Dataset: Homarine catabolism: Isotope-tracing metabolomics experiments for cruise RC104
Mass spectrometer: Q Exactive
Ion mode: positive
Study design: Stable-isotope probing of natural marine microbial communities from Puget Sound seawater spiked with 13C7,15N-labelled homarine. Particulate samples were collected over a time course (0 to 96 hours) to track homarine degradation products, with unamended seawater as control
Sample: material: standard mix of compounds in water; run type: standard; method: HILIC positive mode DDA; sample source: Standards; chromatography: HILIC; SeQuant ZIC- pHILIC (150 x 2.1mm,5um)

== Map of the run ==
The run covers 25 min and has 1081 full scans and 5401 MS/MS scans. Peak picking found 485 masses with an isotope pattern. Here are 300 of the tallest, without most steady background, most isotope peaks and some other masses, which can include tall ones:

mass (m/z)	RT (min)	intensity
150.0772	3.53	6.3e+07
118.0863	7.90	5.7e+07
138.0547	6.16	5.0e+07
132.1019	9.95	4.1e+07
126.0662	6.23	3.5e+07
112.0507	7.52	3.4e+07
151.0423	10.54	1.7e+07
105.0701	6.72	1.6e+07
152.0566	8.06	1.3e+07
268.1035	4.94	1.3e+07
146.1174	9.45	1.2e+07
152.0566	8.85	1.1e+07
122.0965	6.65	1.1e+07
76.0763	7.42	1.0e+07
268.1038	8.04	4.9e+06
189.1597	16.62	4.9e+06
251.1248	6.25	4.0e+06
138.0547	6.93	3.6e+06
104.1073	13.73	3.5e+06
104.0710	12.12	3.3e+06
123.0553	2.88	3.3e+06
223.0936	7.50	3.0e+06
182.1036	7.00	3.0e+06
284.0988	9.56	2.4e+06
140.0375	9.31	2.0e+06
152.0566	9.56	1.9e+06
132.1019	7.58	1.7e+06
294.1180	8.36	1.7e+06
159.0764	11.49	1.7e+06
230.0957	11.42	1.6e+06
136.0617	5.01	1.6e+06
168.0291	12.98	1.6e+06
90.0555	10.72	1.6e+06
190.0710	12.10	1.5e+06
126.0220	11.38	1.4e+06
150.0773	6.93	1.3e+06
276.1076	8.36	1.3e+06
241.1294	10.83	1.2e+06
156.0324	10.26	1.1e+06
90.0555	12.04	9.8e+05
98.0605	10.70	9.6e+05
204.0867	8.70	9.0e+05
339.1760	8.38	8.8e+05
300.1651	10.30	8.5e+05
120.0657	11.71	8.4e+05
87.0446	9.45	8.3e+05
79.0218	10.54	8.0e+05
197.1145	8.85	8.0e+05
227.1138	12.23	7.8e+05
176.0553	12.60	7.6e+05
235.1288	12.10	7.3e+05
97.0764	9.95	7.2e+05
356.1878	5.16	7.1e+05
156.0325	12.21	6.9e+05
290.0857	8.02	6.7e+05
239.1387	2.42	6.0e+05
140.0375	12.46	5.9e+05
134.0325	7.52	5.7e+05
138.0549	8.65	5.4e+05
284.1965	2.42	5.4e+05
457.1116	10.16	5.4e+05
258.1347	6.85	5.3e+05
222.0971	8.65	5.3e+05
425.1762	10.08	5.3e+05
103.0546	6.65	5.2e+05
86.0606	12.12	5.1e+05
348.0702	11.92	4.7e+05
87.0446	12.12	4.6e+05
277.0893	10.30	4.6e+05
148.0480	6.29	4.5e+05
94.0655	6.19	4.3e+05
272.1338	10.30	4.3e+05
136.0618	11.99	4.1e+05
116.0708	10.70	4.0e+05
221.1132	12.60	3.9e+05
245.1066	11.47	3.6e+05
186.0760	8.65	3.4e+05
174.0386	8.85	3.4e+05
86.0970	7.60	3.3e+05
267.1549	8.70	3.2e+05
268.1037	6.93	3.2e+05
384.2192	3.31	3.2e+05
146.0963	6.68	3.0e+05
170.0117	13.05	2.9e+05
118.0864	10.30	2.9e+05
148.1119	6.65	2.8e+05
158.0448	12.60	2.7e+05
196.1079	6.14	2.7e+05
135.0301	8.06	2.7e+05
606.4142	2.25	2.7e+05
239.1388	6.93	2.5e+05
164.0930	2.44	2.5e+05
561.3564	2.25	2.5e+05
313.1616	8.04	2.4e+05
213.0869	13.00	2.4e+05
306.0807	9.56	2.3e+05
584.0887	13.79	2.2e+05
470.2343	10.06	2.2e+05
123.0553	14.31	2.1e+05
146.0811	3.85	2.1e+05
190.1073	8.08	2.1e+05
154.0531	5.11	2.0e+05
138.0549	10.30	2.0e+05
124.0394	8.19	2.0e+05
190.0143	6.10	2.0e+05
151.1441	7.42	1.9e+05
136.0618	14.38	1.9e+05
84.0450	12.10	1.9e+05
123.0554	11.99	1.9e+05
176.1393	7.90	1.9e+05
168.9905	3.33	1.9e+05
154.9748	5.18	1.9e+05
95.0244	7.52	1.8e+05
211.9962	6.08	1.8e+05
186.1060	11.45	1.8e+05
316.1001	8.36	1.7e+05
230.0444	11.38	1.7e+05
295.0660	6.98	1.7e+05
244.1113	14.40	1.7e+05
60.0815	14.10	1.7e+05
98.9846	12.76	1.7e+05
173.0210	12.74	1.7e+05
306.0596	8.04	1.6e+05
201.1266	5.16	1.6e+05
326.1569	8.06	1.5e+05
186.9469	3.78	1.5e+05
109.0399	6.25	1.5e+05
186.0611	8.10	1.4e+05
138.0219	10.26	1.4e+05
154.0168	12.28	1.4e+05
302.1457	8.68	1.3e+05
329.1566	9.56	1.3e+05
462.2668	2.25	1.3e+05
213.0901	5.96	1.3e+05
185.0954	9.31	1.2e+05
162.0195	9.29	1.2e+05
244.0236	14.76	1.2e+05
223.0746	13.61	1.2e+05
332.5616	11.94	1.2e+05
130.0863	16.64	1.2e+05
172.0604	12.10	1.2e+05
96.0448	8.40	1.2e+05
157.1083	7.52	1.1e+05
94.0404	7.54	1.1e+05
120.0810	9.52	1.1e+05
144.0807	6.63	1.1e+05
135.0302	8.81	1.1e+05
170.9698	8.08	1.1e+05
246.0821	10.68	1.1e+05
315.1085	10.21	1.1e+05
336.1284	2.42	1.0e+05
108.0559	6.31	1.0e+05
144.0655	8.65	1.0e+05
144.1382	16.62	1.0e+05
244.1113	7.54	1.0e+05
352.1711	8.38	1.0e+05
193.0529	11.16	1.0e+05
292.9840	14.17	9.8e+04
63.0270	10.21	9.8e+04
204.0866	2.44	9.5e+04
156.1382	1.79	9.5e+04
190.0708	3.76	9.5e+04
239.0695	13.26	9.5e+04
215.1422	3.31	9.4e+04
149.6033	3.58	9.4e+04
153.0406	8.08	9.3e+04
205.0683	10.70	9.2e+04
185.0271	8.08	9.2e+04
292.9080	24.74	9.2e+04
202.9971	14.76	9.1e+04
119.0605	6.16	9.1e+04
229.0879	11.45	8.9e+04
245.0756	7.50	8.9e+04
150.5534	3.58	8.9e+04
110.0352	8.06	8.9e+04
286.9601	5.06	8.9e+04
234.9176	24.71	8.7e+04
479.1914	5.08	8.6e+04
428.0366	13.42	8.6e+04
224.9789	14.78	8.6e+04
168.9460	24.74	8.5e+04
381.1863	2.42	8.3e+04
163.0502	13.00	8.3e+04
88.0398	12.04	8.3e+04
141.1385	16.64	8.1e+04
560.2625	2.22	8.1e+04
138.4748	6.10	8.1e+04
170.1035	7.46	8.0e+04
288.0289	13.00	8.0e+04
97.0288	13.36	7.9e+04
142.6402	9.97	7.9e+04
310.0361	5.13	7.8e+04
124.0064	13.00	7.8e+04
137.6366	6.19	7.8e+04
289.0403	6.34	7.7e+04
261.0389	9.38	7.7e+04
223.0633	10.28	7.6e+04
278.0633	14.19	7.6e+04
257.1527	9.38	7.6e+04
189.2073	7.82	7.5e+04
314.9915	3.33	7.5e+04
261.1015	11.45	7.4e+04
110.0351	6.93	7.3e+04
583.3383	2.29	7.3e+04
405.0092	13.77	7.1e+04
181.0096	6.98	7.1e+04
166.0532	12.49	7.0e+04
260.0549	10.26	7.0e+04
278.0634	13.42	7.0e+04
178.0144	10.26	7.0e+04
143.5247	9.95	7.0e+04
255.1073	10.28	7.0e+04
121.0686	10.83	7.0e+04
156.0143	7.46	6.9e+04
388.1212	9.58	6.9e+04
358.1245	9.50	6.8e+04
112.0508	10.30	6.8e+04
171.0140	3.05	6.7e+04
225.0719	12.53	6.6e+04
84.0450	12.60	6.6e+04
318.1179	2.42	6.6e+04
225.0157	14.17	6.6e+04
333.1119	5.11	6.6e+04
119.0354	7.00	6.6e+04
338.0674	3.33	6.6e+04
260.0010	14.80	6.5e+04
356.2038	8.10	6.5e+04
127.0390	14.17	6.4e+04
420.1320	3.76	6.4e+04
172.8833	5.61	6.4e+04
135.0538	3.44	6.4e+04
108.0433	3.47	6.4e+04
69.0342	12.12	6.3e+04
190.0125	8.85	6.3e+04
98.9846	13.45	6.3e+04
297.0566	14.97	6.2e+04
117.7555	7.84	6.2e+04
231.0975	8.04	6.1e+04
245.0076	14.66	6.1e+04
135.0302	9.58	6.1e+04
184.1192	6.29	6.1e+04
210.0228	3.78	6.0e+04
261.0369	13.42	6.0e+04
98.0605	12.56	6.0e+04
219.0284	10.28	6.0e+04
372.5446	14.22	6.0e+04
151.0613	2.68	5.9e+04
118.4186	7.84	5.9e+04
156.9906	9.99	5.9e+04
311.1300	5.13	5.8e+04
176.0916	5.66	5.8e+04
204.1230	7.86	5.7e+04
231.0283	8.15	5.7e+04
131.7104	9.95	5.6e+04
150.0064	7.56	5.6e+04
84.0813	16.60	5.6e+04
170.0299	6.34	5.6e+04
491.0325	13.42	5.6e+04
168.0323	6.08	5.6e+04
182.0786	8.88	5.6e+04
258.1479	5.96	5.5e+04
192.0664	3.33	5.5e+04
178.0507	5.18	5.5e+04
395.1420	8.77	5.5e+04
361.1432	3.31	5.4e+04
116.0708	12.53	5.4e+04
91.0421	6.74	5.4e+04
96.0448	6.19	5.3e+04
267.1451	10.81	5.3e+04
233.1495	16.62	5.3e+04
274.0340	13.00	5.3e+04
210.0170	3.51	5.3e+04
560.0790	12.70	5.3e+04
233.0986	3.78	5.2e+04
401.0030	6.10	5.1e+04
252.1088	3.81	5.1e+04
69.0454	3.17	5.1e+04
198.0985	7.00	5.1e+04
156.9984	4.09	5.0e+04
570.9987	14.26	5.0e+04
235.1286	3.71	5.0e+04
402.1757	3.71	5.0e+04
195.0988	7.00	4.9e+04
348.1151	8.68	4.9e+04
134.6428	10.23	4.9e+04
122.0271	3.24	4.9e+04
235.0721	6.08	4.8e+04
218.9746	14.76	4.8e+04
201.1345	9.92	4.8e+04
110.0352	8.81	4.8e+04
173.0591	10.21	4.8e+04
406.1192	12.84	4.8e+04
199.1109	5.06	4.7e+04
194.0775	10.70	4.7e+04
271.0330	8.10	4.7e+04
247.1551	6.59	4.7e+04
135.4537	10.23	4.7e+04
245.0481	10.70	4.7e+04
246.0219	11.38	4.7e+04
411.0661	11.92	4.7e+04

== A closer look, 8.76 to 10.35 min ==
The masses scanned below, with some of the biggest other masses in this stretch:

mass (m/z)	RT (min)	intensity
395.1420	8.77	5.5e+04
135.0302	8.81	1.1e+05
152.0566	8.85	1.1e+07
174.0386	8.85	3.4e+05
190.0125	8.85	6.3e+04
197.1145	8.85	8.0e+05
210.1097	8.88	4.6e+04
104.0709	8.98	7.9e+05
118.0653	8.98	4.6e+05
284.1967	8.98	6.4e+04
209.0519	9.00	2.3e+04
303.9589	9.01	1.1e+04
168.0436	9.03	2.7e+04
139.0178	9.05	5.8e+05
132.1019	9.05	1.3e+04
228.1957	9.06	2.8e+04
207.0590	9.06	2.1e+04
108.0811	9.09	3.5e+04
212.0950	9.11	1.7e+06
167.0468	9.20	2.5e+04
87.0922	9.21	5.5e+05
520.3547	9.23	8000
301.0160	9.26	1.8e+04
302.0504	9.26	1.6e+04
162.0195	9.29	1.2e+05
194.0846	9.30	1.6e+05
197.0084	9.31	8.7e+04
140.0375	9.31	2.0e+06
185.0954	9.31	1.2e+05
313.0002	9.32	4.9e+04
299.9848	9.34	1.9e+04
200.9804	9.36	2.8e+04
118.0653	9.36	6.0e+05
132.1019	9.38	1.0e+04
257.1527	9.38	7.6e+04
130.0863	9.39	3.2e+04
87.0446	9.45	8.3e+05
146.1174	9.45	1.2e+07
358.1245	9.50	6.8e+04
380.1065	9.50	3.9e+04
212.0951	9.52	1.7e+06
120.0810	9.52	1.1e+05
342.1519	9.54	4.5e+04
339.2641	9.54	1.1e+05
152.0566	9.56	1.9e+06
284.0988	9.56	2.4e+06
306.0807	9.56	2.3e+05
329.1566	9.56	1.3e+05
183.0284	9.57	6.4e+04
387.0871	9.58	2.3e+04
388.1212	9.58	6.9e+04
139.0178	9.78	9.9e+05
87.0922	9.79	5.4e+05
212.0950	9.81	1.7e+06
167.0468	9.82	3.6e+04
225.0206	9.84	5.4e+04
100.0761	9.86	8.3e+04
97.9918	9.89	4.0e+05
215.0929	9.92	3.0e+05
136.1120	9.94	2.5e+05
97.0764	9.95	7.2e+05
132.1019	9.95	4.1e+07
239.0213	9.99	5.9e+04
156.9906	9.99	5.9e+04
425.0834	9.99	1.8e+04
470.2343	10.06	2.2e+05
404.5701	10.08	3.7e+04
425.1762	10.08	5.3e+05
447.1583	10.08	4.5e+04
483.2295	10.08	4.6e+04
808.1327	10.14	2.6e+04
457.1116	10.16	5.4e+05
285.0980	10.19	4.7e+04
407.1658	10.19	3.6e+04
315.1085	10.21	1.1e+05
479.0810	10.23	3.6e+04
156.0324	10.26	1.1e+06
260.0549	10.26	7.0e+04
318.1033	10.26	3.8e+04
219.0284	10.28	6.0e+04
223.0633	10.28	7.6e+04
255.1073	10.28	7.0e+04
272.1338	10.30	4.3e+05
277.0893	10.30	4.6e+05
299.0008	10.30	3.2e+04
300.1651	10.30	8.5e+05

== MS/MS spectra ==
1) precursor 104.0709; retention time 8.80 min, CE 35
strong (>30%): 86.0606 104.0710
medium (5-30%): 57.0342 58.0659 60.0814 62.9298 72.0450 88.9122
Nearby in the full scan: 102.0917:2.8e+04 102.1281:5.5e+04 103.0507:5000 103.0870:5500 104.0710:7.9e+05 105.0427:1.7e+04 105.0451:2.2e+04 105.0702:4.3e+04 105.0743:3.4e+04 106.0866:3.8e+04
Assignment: Likely 3-aminoisobutanoic acid, CC(CN)C(=O)O (C4H9NO2, [M+H]+). Estimated probability 0.79.
Peak formulas, by exact mass: m/z 104.0710 C4H10NO2+ precursor | m/z 86.0606 C4H8NO+ loss of H2O | m/z 72.0450 C3H6NO+ loss of CH4O | m/z 60.0814 C3H10N+ loss of CO2 | m/z 58.0659 C3H8N+ loss of CH2O2 | m/z 57.0342 C3H5O+ loss of CH5NO
Structure candidates for C4H9NO2 [M+H]+, most likely first: 3-aminoisobutanoic acid, CC(CN)C(=O)O, p=79% | other, p=21%

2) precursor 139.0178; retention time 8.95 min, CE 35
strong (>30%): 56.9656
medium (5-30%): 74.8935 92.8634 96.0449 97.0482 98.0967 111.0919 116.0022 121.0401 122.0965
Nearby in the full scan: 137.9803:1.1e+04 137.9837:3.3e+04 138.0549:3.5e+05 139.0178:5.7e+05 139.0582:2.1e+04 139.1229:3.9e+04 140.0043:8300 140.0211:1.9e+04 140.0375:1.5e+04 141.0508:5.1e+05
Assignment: Probably not a sample metabolite as such: calcium adduct ion, CaC4H7N2O+. A better scan would help confirm this. Estimated probability 0.90.

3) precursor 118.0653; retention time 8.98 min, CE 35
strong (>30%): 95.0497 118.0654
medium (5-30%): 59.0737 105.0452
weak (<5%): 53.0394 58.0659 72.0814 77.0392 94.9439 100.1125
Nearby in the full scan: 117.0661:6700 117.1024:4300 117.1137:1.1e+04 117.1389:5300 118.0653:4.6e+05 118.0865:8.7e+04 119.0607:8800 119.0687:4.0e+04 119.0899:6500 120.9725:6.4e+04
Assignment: Ion formula probably C8H8N+.

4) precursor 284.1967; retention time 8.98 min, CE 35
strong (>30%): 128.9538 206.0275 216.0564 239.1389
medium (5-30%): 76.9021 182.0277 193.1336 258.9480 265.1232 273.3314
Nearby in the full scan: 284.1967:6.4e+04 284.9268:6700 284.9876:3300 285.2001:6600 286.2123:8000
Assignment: Ion formula probably C14H26N3O3+. A better scan would help confirm this. Some main peaks are unassigned, so the spectrum may be mixed.

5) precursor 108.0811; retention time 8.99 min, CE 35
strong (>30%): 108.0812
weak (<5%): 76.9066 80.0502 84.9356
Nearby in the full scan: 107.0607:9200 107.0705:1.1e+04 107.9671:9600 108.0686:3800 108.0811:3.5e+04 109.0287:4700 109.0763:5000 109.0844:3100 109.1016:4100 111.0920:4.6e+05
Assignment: Ion formula probably C7H10N+.

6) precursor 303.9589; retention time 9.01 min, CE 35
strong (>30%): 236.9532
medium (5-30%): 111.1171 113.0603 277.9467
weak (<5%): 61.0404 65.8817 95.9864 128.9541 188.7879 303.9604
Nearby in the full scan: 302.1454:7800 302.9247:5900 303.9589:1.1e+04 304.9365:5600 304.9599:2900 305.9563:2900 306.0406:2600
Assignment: Reads as inorganic or metal-containing ion. Estimated probability 0.80.

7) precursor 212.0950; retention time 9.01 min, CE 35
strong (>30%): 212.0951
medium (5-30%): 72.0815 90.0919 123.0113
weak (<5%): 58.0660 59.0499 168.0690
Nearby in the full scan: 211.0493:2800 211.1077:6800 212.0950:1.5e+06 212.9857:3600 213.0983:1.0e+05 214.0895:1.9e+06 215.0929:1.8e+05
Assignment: Composition C7H18NO4S+; not identified further. Estimated probability 1.00.
Peak formulas, by exact mass: m/z 212.0951 C7H18NO4S+ precursor | m/z 168.0690 C5H14NO3S+ loss of C2H4O | m/z 123.0113 C3H7O3S+ loss of C4H11NO | m/z 90.0919 C4H12NO+ | m/z 72.0815 C4H10N+ | m/z 59.0499 C3H7O+ | m/z 58.0660 C3H8N+

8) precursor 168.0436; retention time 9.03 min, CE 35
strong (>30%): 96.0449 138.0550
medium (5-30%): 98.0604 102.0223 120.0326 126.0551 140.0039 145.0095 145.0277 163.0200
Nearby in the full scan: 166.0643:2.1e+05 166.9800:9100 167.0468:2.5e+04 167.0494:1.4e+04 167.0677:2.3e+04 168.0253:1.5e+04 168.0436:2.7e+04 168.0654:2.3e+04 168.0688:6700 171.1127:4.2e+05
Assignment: No formula scored well. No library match. The spectrum may be mixed.

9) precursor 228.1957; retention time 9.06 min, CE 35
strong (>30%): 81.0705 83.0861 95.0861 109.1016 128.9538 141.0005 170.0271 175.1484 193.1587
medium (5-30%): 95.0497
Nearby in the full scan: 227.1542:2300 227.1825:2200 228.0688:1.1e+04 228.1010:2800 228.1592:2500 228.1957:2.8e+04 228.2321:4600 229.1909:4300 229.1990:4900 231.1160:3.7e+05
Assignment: Likely formula C13H25NO2 ([M+H]+, ion C13H26NO2+). Estimated probability 0.72.
Peak formulas, by exact mass: m/z 193.1587 C13H21O+ loss of H2O + NH3 | m/z 175.1484 C13H19+ loss of 2 H2O + NH3 | m/z 109.1016 C8H13+ | m/z 95.0861 C7H11+ | m/z 95.0497 C6H7O+ | m/z 83.0861 C6H11+ | m/z 81.0705 C6H9+
Structure candidates for C13H25NO2 [M+H]+, most likely first: 13-aminotridec-8-enoic acid, NCCCCC=CCCCCCCC(=O)O, p=33% | other, p=67%

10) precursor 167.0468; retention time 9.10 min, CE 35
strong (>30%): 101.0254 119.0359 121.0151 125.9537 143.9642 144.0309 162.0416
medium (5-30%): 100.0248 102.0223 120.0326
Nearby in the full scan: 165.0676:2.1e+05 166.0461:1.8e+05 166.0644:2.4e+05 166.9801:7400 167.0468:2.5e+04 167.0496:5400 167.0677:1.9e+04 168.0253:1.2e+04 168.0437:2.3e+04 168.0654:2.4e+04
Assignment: Composition C7H12KO2+; not identified further. Another ion of the same compound would help confirm this. Some main peaks are unassigned, so the spectrum may be mixed. The spectrum may be mixed.

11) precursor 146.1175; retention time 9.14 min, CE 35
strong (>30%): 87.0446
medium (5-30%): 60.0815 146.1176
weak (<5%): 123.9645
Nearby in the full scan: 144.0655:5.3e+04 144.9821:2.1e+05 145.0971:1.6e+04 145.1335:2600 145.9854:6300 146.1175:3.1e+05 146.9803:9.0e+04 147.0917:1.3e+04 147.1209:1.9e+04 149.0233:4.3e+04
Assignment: Tentatively Acetylcholine, CC(=O)OCC[N+](C)(C)C or a related isomer (C7H16NO2, [M]+). Estimated probability 0.53. Likely class: Organonitrogen compounds.
Peak formulas, by exact mass: m/z 146.1176 C7H16NO2+ precursor | m/z 87.0446 C4H7O2+ loss of C3H9N | m/z 60.0815 C3H10N+ loss of C4H6O2
Structure candidates for C7H16NO2 [M]+, most likely first: Acetylcholine, CC(=O)OCC[N+](C)(C)C, p=50% | Deoxycarnitine, C[N+](C)(C)CCCC(=O)O, p=5% | other, p=45%

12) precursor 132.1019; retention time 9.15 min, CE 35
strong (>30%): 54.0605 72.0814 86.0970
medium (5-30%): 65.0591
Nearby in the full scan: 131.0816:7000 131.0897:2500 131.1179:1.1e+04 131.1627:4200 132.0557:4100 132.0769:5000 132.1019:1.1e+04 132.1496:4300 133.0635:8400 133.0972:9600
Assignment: Likely formula C6H13NO2 ([M+H]+, ion C6H14NO2+). Estimated probability 0.79. Likely class: Carboxylic acids and derivatives. The spectrum may be mixed.
Peak formulas, by exact mass: m/z 86.0970 C5H12N+ loss of CH2O2 | m/z 72.0814 C4H10N+ loss of C2H4O2
Structure candidates for C6H13NO2 [M+H]+, most likely first: Isoleucine, CCC(C)C(N)C(=O)O, p=30% | other, p=70%

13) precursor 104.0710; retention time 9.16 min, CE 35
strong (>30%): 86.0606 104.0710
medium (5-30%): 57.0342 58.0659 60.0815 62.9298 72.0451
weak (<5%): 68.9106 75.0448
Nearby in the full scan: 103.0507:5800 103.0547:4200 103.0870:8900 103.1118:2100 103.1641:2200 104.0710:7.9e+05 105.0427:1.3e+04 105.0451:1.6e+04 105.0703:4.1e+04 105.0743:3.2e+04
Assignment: Likely 3-aminoisobutanoic acid, CC(CN)C(=O)O (C4H9NO2, [M+H]+). Estimated probability 0.79.
Peak formulas, by exact mass: m/z 104.0710 C4H10NO2+ precursor | m/z 86.0606 C4H8NO+ loss of H2O | m/z 75.0448 C3H7O2+ loss of CH3N | m/z 72.0451 C3H6NO+ loss of CH4O | m/z 60.0815 C3H10N+ loss of CO2 | m/z 58.0659 C3H8N+ loss of CH2O2 | m/z 57.0342 C3H5O+ loss of CH5NO
Structure candidates for C4H9NO2 [M+H]+, most likely first: 3-aminoisobutanoic acid, CC(CN)C(=O)O, p=79% | other, p=21%

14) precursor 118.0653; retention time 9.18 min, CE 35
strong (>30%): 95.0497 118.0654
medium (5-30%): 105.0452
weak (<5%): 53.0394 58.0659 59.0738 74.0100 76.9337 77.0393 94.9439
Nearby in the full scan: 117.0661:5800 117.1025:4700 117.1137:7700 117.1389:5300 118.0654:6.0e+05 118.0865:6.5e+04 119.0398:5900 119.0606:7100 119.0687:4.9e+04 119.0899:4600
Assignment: Ion formula probably C8H8N+.

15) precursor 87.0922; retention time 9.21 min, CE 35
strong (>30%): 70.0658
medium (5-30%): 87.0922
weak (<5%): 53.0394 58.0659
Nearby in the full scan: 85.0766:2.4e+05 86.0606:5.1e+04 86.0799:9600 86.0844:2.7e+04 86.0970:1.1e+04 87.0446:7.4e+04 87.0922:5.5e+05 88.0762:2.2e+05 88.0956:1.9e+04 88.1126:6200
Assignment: Likely formula C4H10N2 ([M+H]+, ion C4H11N2+). Estimated probability 0.85.
Peak formulas, by exact mass: m/z 87.0922 C4H11N2+ precursor | m/z 70.0658 C4H8N+ loss of NH3
Structure candidates for C4H10N2 [M+H]+, most likely first: 2-methylprop-1-ene-1,1-diamine, CC(C)=C(N)N, p=11% | 1-imino-2-methylpropan-2-amine, CC(C)(N)C=N, p=4% | but-3-ene-1,1-diamine, C=CCC(N)N, p=4% | 2-(methylideneamino)propan-2-amine, C=NC(C)(C)N, p=4% | pyrrolidin-3-amine, NC1CCNC1, p=3% | other, p=74%

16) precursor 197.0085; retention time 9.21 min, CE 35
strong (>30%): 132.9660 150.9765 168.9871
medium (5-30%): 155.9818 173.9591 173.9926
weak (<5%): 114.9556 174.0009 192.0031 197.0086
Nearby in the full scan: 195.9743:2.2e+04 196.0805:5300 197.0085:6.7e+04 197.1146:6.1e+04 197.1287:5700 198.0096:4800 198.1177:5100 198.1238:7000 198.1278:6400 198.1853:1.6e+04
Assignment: Reads as inorganic or metal-containing ion. Estimated probability 0.80. The spectrum may be mixed.

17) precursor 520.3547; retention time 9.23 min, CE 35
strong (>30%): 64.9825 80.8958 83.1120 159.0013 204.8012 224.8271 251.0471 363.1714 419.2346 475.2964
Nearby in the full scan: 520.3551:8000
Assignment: Ion formula probably C30H51NO4P+. A better scan would help confirm this. Some main peaks are unassigned, so the spectrum may be mixed.

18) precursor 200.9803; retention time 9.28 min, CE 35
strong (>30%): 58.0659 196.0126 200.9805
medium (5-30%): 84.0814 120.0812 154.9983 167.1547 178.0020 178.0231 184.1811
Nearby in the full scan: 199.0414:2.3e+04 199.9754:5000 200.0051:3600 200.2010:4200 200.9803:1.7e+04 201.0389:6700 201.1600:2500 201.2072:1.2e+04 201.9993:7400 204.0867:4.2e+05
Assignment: No formula scored well. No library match. The spectrum may be mixed.

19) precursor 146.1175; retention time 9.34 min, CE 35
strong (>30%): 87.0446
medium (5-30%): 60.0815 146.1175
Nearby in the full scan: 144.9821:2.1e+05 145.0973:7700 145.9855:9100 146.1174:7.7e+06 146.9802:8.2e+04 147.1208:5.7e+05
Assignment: Composition C7H16NO2+; not identified further. Estimated probability 1.00.
Peak formulas, by exact mass: m/z 146.1175 C7H16NO2+ precursor | m/z 87.0446 C4H7O2+ loss of C3H9N | m/z 60.0815 C3H10N+ loss of C4H6O2
Structure candidates for C7H16NO2 [M]+, most likely first: Deoxycarnitine, C[N+](C)(C)CCCC(=O)O, p=41% | Acetylcholine, CC(=O)OCC[N+](C)(C)C, p=32% | other, p=27%

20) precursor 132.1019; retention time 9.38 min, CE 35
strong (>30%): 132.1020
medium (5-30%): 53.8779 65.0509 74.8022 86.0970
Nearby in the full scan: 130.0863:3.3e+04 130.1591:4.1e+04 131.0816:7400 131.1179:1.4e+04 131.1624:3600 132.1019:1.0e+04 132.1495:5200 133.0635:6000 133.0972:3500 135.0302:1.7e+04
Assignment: Composition C6H14NO2+; not identified further. A better scan would help confirm this.

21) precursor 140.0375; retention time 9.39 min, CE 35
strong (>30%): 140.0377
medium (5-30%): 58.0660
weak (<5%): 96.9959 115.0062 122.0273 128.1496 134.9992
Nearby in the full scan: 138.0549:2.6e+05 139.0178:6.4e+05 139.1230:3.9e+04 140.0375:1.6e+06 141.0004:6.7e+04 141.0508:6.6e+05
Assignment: Tentatively N-Methyltaurine, CNCCS(=O)(=O)O or a related isomer (C3H9NO3S, [M+H]+). Estimated probability 0.51.
Peak formulas, by exact mass: m/z 140.0377 C3H10NO3S+ precursor | m/z 122.0273 C3H8NO2S+ loss of H2O | m/z 96.9959 CH5O3S+ loss of C2H5N | m/z 58.0660 C3H8N+ loss of H2O3S
Structure candidates for C3H9NO3S [M+H]+, most likely first: N-Methyltaurine, CNCCS(=O)(=O)O, p=46% | other, p=54%

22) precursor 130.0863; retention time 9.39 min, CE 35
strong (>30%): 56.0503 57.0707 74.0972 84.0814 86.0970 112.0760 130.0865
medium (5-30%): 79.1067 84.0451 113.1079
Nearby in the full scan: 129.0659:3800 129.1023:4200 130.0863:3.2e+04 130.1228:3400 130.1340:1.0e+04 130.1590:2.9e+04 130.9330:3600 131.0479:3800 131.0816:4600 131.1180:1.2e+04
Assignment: Likely formula C6H11NO2 ([M+H]+, ion C6H12NO2+). A better scan would help confirm this. Estimated probability 0.81. The spectrum may be mixed.
Peak formulas, by exact mass: m/z 130.0865 C6H12NO2+ precursor | m/z 112.0760 C6H10NO+ loss of H2O | m/z 86.0970 C5H12N+ loss of CO2 | m/z 84.0814 C5H10N+ loss of CH2O2 | m/z 84.0451 C4H6NO+ loss of C2H6O | m/z 74.0972 C4H12N+ loss of C2O2 | m/z 57.0707 C4H9+ loss of C2H3NO2 | m/z 56.0503 C3H6N+ loss of C3H6O2

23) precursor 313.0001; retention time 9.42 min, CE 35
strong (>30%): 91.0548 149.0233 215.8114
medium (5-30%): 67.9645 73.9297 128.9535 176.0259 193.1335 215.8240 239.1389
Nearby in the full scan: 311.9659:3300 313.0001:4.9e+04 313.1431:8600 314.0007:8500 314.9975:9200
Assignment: Low-mass fragments fit 149.0233 C8H5O3+, 91.0548 C7H7+. No formula scored well. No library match.

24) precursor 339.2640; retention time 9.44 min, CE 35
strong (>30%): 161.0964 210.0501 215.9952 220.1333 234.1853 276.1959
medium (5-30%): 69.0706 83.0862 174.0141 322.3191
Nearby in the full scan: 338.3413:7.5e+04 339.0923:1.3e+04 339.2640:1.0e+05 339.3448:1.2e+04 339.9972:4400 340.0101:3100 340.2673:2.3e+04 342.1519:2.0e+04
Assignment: No formula scored well. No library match.

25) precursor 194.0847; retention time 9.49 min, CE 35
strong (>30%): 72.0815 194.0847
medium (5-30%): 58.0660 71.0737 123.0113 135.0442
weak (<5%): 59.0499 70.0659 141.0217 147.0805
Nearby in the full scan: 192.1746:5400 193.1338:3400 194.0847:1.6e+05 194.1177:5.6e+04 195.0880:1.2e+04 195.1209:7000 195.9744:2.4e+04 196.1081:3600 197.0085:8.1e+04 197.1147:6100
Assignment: Ion formula probably C7H16NO3S+. Estimated probability 0.77.
Peak formulas, by exact mass: m/z 194.0847 C7H16NO3S+ precursor | m/z 123.0113 C3H7O3S+ loss of C4H9N | m/z 72.0815 C4H10N+ | m/z 58.0660 C3H8N+

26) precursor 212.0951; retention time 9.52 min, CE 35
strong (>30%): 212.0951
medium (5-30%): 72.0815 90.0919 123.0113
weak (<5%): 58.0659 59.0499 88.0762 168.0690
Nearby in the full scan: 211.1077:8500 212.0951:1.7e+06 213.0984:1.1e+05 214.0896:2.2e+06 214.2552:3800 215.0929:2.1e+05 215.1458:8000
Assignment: Composition C7H18NO4S+; not identified further. Estimated probability 1.00. Likely class: Organic sulfonic acids and derivatives.
Peak formulas, by exact mass: m/z 212.0951 C7H18NO4S+ precursor | m/z 168.0690 C5H14NO3S+ loss of C2H4O | m/z 123.0113 C3H7O3S+ loss of C4H11NO | m/z 90.0919 C4H12NO+ | m/z 88.0762 C4H10NO+ | m/z 72.0815 C4H10N+ | m/z 59.0499 C3H7O+ | m/z 58.0659 C3H8N+

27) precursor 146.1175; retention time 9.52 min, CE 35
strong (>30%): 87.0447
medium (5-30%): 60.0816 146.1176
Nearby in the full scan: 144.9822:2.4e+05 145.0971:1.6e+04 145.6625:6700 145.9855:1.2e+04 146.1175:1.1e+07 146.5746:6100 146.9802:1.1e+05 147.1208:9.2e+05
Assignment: Tentatively Acetylcholine, CC(=O)OCC[N+](C)(C)C or a related isomer (C7H16NO2, [M]+). Estimated probability 0.53. Likely class: Organonitrogen compounds.
Peak formulas, by exact mass: m/z 146.1176 C7H16NO2+ precursor | m/z 87.0447 C4H7O2+ loss of C3H9N | m/z 60.0816 C3H10N+ loss of C4H6O2
Structure candidates for C7H16NO2 [M]+, most likely first: Acetylcholine, CC(=O)OCC[N+](C)(C)C, p=50% | Deoxycarnitine, C[N+](C)(C)CCCC(=O)O, p=5% | other, p=45%

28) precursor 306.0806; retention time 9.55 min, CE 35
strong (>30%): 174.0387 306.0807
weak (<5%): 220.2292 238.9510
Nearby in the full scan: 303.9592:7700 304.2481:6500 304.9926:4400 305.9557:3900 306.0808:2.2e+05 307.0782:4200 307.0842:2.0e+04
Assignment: Ion formula probably C10H13N5NaO5+. Estimated probability 0.54.
Peak formulas, by exact mass: m/z 306.0807 C10H13N5NaO5+ precursor | m/z 174.0387 C5H5N5NaO+
Structure candidates for C10H13N5O5 [M+Na]+, most likely first: Guanosine, Nc1nc2c(ncn2C2OC(CO)C(O)C2O)c(=O)[nH]1, p=48% | other, p=52%

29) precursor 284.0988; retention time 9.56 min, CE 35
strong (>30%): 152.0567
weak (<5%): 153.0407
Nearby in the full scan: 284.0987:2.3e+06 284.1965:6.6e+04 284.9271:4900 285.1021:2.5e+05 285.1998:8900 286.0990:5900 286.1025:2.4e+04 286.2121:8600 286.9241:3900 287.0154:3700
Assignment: Tentatively Guanosine, Nc1nc2c(ncn2C2OC(CO)C(O)C2O)c(=O)[nH]1 or a related isomer (C10H13N5O5, [M+H]+). Estimated probability 0.57. Likely class: Purine nucleosides.
Peak formulas, by exact mass: m/z 152.0567 C5H6N5O+
Structure candidates for C10H13N5O5 [M+H]+, most likely first: Guanosine, Nc1nc2c(ncn2C2OC(CO)C(O)C2O)c(=O)[nH]1, p=21% | other, p=79%

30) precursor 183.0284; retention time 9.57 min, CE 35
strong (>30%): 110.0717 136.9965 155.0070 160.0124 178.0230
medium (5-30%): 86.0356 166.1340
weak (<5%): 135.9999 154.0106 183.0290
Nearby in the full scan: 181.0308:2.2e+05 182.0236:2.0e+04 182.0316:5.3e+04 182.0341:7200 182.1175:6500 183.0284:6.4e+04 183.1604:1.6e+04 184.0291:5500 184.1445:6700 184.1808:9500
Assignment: No formula scored well. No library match.

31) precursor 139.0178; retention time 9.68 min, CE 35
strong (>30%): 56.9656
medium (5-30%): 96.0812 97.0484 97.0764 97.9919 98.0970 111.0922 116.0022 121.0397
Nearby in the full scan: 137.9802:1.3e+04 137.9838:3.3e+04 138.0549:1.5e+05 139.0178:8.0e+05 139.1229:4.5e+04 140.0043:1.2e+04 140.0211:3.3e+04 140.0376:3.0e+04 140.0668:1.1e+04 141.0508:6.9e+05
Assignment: Probably not a sample metabolite as such: calcium adduct ion, CaC4H7N2O+. A better scan would help confirm this. Estimated probability 0.90.

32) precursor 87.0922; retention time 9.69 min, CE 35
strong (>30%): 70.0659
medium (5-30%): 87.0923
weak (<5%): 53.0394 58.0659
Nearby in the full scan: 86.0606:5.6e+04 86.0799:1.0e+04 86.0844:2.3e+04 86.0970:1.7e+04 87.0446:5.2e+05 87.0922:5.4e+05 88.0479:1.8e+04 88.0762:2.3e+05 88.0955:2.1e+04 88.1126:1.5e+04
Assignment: Likely formula C4H10N2 ([M+H]+, ion C4H11N2+). Estimated probability 0.85.
Peak formulas, by exact mass: m/z 87.0923 C4H11N2+ precursor | m/z 70.0659 C4H8N+ loss of NH3
Structure candidates for C4H10N2 [M+H]+, most likely first: 2-methylprop-1-ene-1,1-diamine, CC(C)=C(N)N, p=11% | 1-imino-2-methylpropan-2-amine, CC(C)(N)C=N, p=4% | but-3-ene-1,1-diamine, C=CCC(N)N, p=4% | 2-(methylideneamino)propan-2-amine, C=NC(C)(C)N, p=4% | pyrrolidin-3-amine, NC1CCNC1, p=3% | other, p=74%

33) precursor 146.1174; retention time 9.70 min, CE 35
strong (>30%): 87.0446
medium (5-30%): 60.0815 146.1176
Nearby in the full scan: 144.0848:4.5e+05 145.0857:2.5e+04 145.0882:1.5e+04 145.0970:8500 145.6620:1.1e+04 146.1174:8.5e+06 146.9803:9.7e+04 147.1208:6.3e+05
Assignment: Composition C7H16NO2+; not identified further. Estimated probability 1.00.
Peak formulas, by exact mass: m/z 146.1176 C7H16NO2+ precursor | m/z 87.0446 C4H7O2+ loss of C3H9N | m/z 60.0815 C3H10N+ loss of C4H6O2
Structure candidates for C7H16NO2 [M]+, most likely first: Deoxycarnitine, C[N+](C)(C)CCCC(=O)O, p=41% | Acetylcholine, CC(=O)OCC[N+](C)(C)C, p=32% | other, p=27%

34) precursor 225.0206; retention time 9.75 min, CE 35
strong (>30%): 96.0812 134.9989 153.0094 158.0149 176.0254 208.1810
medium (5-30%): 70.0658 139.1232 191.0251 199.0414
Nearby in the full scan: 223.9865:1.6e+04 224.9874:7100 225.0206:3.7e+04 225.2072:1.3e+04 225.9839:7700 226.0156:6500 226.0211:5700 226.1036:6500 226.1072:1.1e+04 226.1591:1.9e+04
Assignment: No formula scored well. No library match.

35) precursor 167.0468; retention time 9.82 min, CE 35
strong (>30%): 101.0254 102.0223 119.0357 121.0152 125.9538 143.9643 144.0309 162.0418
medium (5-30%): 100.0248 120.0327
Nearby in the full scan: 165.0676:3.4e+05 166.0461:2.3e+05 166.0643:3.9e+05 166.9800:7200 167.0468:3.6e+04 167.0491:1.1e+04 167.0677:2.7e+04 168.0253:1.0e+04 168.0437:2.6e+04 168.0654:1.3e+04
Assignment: Ion formula probably C7H12KO2+. Another ion of the same compound would help confirm this. Some main peaks are unassigned, so the spectrum may be mixed. The spectrum may be mixed.

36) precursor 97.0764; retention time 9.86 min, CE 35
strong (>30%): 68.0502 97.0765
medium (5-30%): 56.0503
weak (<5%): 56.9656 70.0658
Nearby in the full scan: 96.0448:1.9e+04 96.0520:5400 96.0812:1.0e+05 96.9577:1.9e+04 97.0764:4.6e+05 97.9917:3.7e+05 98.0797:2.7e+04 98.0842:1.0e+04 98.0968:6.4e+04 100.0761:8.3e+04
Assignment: Ion formula probably C5H9N2+. Estimated probability 0.55.
Peak formulas, by exact mass: m/z 97.0765 C5H9N2+ precursor | m/z 70.0658 C4H8N+ loss of HCN | m/z 68.0502 C4H6N+ loss of CH3N | m/z 56.0503 C3H6N+ loss of C2H3N
Structure candidates for C5H8N2 [M+H]+, most likely first: 3,5-Dimethylpyrazole, Cc1cc(C)[nH]n1, p=14% | other, p=86%

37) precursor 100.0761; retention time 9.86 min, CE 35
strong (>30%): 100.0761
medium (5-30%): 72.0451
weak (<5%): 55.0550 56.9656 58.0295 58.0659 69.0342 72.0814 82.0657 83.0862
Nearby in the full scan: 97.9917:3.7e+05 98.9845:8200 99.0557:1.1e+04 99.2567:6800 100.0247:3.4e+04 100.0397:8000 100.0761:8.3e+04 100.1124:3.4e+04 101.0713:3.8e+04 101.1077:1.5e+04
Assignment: Likely formula C5H9NO ([M+H]+, ion C5H10NO+). Estimated probability 0.86.
Peak formulas, by exact mass: m/z 100.0761 C5H10NO+ precursor | m/z 82.0657 C5H8N+ loss of H2O | m/z 72.0814 C4H10N+ loss of CO | m/z 72.0451 C3H6NO+ loss of C2H4 | m/z 69.0342 C4H5O+ loss of CH5N | m/z 58.0659 C3H8N+ loss of C2H2O | m/z 58.0295 C2H4NO+ loss of C3H6 | m/z 55.0550 C4H7+ loss of CH3NO
Structure candidates for C5H9NO [M+H]+, most likely first: Butyl isocyanate, CCCCN=C=O, p=16% | 4-ethylazetidin-2-one, CCC1CC(=O)N1, p=7% | other, p=77%

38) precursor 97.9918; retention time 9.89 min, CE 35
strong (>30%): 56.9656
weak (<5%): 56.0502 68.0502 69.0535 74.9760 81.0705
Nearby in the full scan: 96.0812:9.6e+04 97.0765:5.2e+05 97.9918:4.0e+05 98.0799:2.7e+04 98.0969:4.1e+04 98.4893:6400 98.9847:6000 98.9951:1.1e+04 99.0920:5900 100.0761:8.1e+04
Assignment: Reads as inorganic or metal-containing ion. Estimated probability 0.80.

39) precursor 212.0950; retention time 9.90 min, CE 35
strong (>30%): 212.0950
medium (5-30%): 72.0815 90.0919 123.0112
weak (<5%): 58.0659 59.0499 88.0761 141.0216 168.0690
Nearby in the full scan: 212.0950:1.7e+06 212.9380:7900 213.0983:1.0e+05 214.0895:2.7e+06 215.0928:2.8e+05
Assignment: Composition C7H18NO4S+; not identified further. Estimated probability 1.00. Likely class: Organic sulfonic acids and derivatives.
Peak formulas, by exact mass: m/z 212.0950 C7H18NO4S+ precursor | m/z 168.0690 C5H14NO3S+ loss of C2H4O | m/z 141.0216 C3H9O4S+ loss of C4H9N | m/z 123.0112 C3H7O3S+ loss of C4H11NO | m/z 90.0919 C4H12NO+ | m/z 88.0761 C4H10NO+ | m/z 72.0815 C4H10N+ | m/z 59.0499 C3H7O+ | m/z 58.0659 C3H8N+

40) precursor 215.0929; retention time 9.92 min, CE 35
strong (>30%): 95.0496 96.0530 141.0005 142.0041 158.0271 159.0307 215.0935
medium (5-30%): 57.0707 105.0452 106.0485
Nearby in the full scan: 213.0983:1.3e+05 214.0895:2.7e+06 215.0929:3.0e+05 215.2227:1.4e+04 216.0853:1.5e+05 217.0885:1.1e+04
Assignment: Neutral losses: C4H8 to 159.0307. Low-mass fragments fit 105.0452 C6H5N2+, 95.0496 C6H7O+. No formula scored well. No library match.

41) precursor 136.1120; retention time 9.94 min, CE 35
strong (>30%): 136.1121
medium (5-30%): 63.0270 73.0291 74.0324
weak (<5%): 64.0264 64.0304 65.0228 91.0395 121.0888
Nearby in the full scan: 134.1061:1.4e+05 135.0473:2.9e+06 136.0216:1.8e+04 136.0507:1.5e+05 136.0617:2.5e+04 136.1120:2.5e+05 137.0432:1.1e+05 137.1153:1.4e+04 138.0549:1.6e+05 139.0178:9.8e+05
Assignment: Ion formula probably C9H14N+.

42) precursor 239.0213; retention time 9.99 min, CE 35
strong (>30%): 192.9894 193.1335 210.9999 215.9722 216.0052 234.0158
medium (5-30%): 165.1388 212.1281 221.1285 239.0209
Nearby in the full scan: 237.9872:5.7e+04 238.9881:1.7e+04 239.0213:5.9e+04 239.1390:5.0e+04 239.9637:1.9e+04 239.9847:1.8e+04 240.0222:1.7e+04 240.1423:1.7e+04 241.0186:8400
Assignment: No formula scored well. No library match. The spectrum may be mixed.

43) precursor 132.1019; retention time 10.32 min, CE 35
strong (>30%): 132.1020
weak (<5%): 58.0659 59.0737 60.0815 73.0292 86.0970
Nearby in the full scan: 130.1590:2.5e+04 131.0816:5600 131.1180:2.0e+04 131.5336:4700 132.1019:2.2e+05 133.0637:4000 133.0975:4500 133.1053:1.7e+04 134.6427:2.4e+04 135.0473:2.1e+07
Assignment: Likely Beta-alanine betaine, C[N+](C)(C)CCC(=O)[O-] or a close isomer (C6H13NO2, [M+H]+). Estimated probability 0.76. Likely class: Organonitrogen compounds.
Peak formulas, by exact mass: m/z 132.1020 C6H14NO2+ precursor | m/z 86.0970 C5H12N+ loss of CH2O2 | m/z 73.0292 C3H5O2+ loss of C3H9N | m/z 60.0815 C3H10N+ protonated trimethylamine | m/z 58.0659 C3H8N+ dimethyliminium

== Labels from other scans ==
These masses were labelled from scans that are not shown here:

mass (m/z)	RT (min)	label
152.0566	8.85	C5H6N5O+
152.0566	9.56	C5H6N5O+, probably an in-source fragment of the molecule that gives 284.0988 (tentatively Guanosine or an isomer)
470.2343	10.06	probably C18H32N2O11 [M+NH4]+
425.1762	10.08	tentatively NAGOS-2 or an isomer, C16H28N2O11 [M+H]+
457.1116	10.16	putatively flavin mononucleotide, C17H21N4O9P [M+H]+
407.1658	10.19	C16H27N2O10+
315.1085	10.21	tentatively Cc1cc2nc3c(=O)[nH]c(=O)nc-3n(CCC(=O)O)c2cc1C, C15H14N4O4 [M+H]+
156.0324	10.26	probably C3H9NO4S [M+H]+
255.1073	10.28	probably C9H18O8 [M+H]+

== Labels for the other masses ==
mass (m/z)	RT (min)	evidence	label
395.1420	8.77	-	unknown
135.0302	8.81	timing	probably [M+H-NH3]+ of the molecule that gives 152.0566 (C5H5N5O)
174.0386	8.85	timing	probably [M+Na]+ of the molecule that gives 152.0566 (C5H5N5O)
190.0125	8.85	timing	probably [M+K]+ of the molecule that gives 152.0566 (C5H5N5O)
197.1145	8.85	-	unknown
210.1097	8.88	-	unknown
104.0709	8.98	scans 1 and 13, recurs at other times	likely 3-aminoisobutanoic acid, C4H9NO2 [M+H]+ (perhaps background, or a peak's tail)
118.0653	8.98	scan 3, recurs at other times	tentatively C8H8N+ (perhaps background, or a peak's tail)
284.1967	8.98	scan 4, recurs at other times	tentatively C14H26N3O3+ (the spectrum may be mixed) (perhaps background, or a peak's tail)
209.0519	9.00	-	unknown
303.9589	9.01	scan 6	probably an inorganic or metal-containing ion
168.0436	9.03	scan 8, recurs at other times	unknown (perhaps background, or a peak's tail)
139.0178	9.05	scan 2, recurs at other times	probably a calcium adduct ion (perhaps background, or a peak's tail)
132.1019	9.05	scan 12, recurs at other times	probably C6H13NO2 [M+H]+ (the spectrum may be mixed) (perhaps background, or a peak's tail)
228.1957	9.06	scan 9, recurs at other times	probably C13H25NO2 [M+H]+ (perhaps background, or a peak's tail)
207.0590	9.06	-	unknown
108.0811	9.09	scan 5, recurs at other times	tentatively C7H10N+ (perhaps background, or a peak's tail)
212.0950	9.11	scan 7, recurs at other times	C7H18NO4S+ (perhaps background, or a peak's tail)
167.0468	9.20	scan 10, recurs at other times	probably C7H12KO2+ (the spectrum may be mixed) (perhaps background, or a peak's tail)
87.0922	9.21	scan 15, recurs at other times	probably C4H10N2 [M+H]+ (perhaps background, or a peak's tail)
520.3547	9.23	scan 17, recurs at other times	tentatively C30H51NO4P+ (the spectrum may be mixed) (perhaps background, or a peak's tail)
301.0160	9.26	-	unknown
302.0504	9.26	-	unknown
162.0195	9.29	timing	probably [M+Na]+ of the molecule that gives 140.0375 (tentatively N-Methyltaurine or an isomer)
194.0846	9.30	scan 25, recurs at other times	tentatively C7H16NO3S+ (perhaps background, or a peak's tail)
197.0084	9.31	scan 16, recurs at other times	probably an inorganic or metal-containing ion (perhaps background, or a peak's tail)
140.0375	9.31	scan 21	tentatively N-Methyltaurine or an isomer, C3H9NO3S [M+H]+
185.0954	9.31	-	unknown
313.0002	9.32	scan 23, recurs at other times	unknown (perhaps background, or a peak's tail)
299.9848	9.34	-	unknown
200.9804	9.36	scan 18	unknown
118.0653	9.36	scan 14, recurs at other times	tentatively C8H8N+ (perhaps background, or a peak's tail)
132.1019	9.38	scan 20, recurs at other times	probably C6H14NO2+ (perhaps background, or a peak's tail)
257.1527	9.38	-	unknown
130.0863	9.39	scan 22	probably C6H11NO2 [M+H]+ (the spectrum may be mixed)
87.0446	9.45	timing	probably an in-source fragment of the molecule that gives 146.1174 (tentatively Acetylcholine or an isomer)
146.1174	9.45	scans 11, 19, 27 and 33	tentatively Acetylcholine or an isomer, C7H16NO2 [M]+
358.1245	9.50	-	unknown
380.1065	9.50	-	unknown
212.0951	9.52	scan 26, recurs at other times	C7H18NO4S+ (perhaps background, or a peak's tail)
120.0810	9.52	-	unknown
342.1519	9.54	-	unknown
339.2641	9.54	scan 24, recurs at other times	unknown (perhaps background, or a peak's tail)
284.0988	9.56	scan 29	tentatively Guanosine or an isomer, C10H13N5O5 [M+H]+
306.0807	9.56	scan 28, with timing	probably [M+Na]+ of the molecule that gives 284.0988 (tentatively Guanosine or an isomer)
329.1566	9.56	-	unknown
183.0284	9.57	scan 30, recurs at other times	unknown (perhaps background, or a peak's tail)
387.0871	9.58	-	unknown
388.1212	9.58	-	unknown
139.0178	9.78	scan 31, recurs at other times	probably a calcium adduct ion (perhaps background, or a peak's tail)
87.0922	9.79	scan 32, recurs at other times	probably C4H10N2 [M+H]+ (perhaps background, or a peak's tail)
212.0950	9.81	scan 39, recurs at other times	C7H18NO4S+ (perhaps background, or a peak's tail)
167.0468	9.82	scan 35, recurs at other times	tentatively C7H12KO2+ (the spectrum may be mixed) (perhaps background, or a peak's tail)
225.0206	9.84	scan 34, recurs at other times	unknown (perhaps background, or a peak's tail)
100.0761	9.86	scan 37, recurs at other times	probably C5H9NO [M+H]+ (perhaps background, or a peak's tail)
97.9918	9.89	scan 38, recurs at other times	probably an inorganic or metal-containing ion (perhaps background, or a peak's tail)
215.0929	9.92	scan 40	unknown
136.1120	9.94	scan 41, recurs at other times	tentatively C9H14N+ (perhaps background, or a peak's tail)
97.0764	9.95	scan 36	tentatively C5H9N2+
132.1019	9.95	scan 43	likely Beta-alanine betaine or an isomer, C6H13NO2 [M+H]+
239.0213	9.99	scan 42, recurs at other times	unknown (perhaps background, or a peak's tail)
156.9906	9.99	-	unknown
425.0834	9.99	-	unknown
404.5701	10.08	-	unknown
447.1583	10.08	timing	probably [M+Na]+ of the molecule that gives 425.1762 (tentatively NAGOS-2 or an isomer)
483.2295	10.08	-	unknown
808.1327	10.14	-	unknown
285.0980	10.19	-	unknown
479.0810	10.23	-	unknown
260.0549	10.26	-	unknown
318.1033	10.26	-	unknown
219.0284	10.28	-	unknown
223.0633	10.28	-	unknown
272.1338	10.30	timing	probably [M+NH4]+ of the molecule that gives 255.1073 (C9H18O8)
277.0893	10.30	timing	probably [M+Na]+ of the molecule that gives 255.1073 (C9H18O8)
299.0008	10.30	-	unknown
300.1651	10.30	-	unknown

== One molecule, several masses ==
- At 8.85 min, 4 masses probably come from one molecule, C5H5N5O: 152.0566 [M+H]+, 174.0386 [M+Na]+, 190.0125 [M+K]+ and 135.0302 [M+H-NH3]+.
- At 9.31 min, 2 masses probably come from one molecule, tentatively N-Methyltaurine or an isomer (C3H9NO3S): 140.0375 [M+H]+ and 162.0195 [M+Na]+.
- At 9.45 min, 2 masses probably come from one molecule, tentatively Acetylcholine or an isomer (C7H16NO2): 146.1174 [M]+ and 87.0446 fragment.
- At 9.56 min, 3 masses probably come from one molecule, tentatively Guanosine or an isomer (C10H13N5O5): 284.0988 [M+H]+, 306.0807 [M+Na]+ and 152.0566 fragment.
- At 10.08 min, 2 masses probably come from one molecule, tentatively NAGOS-2 or an isomer (C16H28N2O11): 425.1762 [M+H]+ and 447.1583 [M+Na]+.
- At 10.28 min, 3 masses probably come from one molecule, C9H18O8: 255.1073 [M+H]+, 277.0893 [M+Na]+ and 272.1338 [M+NH4]+.